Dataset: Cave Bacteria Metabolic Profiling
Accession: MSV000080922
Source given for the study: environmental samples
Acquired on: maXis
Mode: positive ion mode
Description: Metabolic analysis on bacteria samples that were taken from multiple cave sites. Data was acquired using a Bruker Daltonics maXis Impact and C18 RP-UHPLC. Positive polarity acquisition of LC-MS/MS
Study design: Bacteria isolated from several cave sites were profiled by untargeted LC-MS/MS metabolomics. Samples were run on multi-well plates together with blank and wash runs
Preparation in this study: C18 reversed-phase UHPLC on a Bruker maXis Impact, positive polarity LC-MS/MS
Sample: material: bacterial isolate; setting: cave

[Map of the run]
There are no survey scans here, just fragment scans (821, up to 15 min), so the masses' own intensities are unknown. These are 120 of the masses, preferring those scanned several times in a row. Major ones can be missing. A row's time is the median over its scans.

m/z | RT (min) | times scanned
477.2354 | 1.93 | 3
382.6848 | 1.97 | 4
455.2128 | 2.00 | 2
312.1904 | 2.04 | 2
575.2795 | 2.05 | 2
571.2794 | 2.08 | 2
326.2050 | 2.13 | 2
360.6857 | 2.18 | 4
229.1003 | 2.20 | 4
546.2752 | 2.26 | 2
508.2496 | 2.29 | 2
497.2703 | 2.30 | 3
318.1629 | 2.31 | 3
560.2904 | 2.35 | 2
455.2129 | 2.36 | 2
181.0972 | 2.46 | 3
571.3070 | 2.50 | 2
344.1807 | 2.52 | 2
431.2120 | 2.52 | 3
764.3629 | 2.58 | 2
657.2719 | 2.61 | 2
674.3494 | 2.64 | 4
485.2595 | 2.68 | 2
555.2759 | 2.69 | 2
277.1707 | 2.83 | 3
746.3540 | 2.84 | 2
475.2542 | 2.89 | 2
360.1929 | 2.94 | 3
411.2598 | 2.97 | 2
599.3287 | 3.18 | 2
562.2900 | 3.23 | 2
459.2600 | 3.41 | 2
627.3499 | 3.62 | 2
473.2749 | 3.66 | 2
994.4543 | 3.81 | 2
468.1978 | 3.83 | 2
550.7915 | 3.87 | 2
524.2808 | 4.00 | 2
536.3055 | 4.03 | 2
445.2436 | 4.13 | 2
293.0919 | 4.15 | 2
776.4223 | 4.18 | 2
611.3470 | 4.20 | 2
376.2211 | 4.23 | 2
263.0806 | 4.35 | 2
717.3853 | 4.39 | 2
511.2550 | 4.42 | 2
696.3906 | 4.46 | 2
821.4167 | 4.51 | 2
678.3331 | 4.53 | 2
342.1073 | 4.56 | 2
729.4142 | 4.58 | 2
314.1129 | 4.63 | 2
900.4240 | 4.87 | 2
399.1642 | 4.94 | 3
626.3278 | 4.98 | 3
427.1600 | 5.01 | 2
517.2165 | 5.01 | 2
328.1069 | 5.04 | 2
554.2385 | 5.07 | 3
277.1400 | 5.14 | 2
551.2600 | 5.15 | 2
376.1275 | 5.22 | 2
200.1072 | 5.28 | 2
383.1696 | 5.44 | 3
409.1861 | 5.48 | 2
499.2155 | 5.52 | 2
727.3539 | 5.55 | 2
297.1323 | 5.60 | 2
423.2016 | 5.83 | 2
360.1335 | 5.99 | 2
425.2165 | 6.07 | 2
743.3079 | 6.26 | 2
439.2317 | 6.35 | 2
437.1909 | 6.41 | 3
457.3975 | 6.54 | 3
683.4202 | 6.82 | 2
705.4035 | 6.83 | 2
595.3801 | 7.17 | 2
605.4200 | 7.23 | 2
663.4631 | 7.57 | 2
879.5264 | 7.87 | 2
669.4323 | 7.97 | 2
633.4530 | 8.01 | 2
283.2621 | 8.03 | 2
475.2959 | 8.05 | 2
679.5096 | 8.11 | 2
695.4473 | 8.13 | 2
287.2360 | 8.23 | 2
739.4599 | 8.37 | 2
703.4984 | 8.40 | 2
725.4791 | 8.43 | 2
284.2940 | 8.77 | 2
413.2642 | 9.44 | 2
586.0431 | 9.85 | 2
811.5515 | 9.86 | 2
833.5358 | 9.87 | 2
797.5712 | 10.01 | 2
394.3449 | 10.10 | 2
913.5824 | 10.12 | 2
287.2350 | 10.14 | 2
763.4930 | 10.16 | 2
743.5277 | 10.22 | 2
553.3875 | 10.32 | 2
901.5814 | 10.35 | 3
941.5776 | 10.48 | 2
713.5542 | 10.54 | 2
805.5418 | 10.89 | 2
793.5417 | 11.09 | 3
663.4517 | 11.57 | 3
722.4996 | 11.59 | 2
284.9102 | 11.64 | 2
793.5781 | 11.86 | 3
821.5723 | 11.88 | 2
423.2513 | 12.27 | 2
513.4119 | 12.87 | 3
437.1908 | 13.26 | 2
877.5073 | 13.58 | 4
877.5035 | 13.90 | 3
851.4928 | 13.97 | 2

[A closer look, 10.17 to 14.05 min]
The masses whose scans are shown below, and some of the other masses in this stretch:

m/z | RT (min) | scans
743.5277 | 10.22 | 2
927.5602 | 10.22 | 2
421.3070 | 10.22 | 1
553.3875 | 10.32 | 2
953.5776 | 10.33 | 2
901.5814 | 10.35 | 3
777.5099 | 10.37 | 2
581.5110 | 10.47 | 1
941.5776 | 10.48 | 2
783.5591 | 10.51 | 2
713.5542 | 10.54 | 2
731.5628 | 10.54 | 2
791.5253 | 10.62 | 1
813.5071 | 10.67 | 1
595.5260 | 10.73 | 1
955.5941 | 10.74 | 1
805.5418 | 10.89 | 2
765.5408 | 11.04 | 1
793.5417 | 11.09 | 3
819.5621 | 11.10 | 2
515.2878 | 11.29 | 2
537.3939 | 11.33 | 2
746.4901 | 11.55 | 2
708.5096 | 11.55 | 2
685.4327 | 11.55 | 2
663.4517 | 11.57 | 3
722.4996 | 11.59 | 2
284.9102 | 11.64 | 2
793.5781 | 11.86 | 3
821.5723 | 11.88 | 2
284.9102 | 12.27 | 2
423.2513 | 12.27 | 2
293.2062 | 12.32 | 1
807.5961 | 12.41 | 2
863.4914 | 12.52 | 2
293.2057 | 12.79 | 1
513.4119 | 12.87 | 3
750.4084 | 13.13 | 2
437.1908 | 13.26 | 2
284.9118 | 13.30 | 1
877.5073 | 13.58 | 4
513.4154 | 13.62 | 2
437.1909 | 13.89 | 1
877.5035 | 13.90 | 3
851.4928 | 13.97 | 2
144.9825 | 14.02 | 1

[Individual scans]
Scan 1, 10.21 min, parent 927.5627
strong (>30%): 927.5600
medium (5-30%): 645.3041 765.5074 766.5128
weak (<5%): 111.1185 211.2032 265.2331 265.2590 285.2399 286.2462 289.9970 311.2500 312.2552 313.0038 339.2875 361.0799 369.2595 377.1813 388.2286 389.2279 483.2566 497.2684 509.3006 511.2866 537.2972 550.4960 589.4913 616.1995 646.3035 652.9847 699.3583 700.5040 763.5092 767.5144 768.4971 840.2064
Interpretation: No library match. No confident formula. Losses from the precursor: C6H10O5 to 765.5074. By mass alone: 111.1185 C8H15+.

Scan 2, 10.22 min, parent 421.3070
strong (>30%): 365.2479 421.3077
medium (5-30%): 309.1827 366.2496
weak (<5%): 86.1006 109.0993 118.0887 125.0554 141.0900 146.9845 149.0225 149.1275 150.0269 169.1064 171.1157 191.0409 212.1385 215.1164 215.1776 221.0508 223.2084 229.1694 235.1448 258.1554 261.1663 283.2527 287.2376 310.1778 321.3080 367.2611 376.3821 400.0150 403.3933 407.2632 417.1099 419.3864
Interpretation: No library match. Formula candidates: C24H41N2O4+, score 0.31. Losses from the precursor: C4H8 to 365.2479.

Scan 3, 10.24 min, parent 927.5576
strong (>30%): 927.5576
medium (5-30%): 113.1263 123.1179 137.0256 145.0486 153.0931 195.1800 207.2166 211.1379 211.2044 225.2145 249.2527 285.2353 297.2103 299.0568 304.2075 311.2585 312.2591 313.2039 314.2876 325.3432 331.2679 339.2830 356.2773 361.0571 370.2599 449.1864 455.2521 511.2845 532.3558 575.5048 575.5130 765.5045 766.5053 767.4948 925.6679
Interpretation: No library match. No confident formula. Losses from the precursor: C6H10O5 to 765.5045. By mass alone: 123.1179 C9H15+.

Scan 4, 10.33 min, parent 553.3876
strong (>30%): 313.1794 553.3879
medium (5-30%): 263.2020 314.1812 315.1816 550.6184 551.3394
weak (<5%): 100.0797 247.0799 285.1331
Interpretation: Best ion formula, uncertain: C30H58NaO5S+. (p = 0.71).
Possible structures for C30H58O5S [M+Na]+ (probability):
  Didodecyl 3,3'-sulphinylbispropionate, CCCCCCCCCCCCOC(=O)CC[S+]([O-])CCC(=O)OCCCCCCCCCCCC: 0.37
  something else: 0.63

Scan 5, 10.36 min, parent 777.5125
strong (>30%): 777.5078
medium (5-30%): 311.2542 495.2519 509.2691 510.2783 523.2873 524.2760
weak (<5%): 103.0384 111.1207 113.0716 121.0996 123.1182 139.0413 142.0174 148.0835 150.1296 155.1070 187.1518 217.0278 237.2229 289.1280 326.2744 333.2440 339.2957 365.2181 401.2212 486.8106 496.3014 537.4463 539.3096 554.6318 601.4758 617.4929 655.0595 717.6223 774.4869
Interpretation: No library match. No confident formula. Losses from the precursor: C6H8O6 to 601.4758. By mass alone: 150.1296 C10H16N+, 123.1182 C9H15+, 113.0716 C5H9N2O+, 103.0384 C4H7O3+.

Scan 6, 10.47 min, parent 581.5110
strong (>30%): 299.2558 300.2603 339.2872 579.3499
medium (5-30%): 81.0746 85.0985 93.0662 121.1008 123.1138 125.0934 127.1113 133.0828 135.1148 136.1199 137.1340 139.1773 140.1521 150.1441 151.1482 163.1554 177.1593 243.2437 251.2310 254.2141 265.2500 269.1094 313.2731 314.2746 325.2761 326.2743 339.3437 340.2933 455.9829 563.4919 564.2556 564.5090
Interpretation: C36H69O5+; most likely C36H68O5 as [M+H]+. No structure assigned. (p = 0.74) Class: Glycerolipids.

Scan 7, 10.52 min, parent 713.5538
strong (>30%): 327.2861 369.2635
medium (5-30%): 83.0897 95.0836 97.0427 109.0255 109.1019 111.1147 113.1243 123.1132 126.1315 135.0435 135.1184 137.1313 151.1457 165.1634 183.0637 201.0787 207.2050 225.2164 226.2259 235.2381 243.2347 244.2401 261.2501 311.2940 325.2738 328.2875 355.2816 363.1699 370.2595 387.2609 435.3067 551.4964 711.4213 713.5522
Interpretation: Best ion formula, uncertain: C41H77O9+. Another ion of the same compound would help confirm this. (p = 0.76)

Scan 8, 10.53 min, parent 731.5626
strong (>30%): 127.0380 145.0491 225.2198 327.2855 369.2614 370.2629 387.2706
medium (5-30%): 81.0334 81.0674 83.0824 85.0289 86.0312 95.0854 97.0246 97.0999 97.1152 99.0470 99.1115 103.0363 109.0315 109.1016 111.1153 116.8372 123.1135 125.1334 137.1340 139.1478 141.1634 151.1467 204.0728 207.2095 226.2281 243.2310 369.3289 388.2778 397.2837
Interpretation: Best ion formula, uncertain: C41H79O10+. (p = 0.79)

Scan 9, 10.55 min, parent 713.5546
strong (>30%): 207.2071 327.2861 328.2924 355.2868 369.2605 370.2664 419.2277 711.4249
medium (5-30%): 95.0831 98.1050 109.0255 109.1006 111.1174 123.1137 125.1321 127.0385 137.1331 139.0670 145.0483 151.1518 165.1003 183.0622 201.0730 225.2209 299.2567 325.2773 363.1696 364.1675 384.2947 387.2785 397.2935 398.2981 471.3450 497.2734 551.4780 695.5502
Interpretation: Best ion formula, uncertain: C41H77O9+. Another ion of the same compound would help confirm this. (p = 0.77)

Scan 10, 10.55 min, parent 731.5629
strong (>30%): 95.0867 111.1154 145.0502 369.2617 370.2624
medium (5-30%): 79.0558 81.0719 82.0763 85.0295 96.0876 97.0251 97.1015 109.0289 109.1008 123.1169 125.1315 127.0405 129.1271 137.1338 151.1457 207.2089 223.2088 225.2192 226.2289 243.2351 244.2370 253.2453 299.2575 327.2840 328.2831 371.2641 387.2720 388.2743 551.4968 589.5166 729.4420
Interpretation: Best ion formula, uncertain: C41H79O10+. (p = 0.79)

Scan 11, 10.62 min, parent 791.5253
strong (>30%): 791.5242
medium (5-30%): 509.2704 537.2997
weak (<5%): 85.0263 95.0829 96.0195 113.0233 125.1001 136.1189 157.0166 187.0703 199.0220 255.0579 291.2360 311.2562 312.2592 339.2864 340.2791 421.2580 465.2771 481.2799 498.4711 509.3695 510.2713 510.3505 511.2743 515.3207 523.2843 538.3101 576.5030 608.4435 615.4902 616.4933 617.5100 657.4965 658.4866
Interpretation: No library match. No confident formula. Losses from the precursor: C6H8O6 to 615.4902.

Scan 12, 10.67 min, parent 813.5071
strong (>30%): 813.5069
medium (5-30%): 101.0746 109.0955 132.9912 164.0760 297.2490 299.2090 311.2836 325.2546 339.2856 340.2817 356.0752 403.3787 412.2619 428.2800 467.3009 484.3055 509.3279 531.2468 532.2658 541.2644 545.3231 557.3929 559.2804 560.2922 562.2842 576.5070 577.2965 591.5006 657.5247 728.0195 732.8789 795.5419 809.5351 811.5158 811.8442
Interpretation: Best ion formula, uncertain: C42H79KO10P+.

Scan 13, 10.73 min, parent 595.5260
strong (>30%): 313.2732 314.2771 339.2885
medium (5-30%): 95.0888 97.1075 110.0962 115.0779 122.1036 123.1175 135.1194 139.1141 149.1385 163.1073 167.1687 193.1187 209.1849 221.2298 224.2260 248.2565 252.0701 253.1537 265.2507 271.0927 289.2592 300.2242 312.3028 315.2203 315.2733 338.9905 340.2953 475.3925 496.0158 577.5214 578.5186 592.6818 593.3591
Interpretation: Best ion formula, uncertain: C37H71O5+.

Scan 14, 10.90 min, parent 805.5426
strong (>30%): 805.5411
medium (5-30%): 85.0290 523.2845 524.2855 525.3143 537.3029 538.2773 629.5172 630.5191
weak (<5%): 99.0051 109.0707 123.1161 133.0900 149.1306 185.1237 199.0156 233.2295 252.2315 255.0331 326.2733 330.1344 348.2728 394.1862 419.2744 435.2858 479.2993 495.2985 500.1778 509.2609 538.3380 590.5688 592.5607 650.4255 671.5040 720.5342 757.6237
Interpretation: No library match. No confident formula. Losses from the precursor: C6H8O6 to 629.5172. By mass alone: 85.0290 C4H5O2+.

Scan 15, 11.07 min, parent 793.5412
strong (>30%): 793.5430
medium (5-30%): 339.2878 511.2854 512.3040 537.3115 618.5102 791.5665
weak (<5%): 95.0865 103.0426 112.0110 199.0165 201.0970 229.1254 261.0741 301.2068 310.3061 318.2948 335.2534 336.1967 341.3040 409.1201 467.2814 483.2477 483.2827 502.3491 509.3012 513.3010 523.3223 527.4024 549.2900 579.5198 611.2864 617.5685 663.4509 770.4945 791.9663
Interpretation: Best ion formula, uncertain: C43H78NaO11+. This scan alone may not settle the call. (p = 0.78)

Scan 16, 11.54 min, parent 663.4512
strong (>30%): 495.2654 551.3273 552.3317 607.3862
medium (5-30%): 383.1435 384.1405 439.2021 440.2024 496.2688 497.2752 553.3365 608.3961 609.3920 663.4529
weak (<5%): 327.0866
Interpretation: Putatively Tris(2,4-di-tert-butylphenyl)phosphate (C42H63O4P, [M+H]+): CC(C)(C)c1ccc(OP(=O)(Oc2ccc(C(C)(C)C)cc2C(C)(C)C)Oc2ccc(C(C)(C)C)cc2C(C)(C)C)c(C(C)(C)C)c1. Belongs to Organic phosphoric acids and derivatives.

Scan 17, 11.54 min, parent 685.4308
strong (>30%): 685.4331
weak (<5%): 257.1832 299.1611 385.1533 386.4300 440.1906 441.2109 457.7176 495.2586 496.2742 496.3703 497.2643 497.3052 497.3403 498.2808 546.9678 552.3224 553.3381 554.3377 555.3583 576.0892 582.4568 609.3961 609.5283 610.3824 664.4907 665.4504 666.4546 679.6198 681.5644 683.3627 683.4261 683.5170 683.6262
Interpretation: Comes out with scan 16, and together they fit one molecule, C42H63O4P, as [M+H]+ there and [M+Na]+ here. So this ion is probably C42H63NaO4P+.

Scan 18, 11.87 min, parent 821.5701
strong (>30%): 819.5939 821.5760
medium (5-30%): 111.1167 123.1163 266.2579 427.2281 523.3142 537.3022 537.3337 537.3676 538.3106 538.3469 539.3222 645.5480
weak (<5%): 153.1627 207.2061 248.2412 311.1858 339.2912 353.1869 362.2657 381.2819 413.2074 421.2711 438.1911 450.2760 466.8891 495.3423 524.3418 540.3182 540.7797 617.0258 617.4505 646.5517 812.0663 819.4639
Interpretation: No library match. No confident formula. By mass alone: 153.1627 C11H21+, 111.1167 C8H15+.

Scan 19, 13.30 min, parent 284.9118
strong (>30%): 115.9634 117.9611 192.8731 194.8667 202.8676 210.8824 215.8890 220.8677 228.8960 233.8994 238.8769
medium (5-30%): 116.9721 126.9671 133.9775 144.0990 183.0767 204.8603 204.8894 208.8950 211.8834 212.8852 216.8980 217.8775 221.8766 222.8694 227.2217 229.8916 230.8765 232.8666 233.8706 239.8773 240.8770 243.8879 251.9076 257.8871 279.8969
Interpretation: Reads as inorganic or metal-containing ion. (p = 0.80)

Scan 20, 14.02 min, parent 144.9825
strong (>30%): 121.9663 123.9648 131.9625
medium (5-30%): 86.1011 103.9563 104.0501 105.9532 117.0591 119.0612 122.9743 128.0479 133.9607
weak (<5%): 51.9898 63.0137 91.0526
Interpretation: Reads as inorganic or metal-containing ion. (p = 0.80)

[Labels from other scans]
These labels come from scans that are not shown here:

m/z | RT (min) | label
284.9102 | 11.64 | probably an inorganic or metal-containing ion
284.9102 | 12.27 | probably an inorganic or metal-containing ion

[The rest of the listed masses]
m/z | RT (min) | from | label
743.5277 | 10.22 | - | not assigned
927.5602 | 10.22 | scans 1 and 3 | not assigned
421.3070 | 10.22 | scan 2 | not assigned
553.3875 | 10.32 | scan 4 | tentatively C30H58NaO5S+
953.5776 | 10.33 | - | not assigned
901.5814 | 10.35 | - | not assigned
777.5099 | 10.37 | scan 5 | not assigned
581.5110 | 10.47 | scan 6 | probably C36H68O5 [M+H]+
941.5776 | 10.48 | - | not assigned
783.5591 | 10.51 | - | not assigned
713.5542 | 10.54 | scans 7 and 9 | tentatively C41H77O9+
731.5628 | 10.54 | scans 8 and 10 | tentatively C41H79O10+
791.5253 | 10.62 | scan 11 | not assigned
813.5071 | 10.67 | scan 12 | tentatively C42H79KO10P+
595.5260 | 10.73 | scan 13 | tentatively C37H71O5+
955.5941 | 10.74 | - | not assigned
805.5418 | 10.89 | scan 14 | not assigned
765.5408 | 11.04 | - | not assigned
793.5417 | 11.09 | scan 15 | tentatively C43H78NaO11+
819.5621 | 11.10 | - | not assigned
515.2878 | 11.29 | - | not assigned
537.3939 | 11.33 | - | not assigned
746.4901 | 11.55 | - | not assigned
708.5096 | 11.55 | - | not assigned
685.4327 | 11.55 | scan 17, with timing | probably [M+Na]+ of the molecule that gives 663.4517 (putatively Tris(2,4-di-tert-butylphenyl)phosphate), usually a lab contaminant
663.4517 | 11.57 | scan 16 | putatively Tris(2,4-di-tert-butylphenyl)phosphate, C42H63O4P [M+H]+, usually a lab contaminant
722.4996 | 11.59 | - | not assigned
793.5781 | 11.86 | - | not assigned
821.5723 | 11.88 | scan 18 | not assigned
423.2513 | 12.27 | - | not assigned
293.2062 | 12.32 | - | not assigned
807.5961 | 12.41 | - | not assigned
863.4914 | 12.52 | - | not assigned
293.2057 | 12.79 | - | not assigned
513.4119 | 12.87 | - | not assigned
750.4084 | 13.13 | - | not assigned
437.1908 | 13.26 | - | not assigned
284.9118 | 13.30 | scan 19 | probably an inorganic or metal-containing ion
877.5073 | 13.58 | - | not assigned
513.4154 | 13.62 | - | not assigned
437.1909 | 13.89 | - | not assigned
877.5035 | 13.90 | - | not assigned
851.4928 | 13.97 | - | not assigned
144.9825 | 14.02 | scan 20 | probably an inorganic or metal-containing ion

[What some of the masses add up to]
- At 11.57 min, 2 masses probably come from one molecule, putatively Tris(2,4-di-tert-butylphenyl)phosphate (C42H63O4P), usually a lab contaminant: 663.4517 [M+H]+ and 685.4327 [M+Na]+.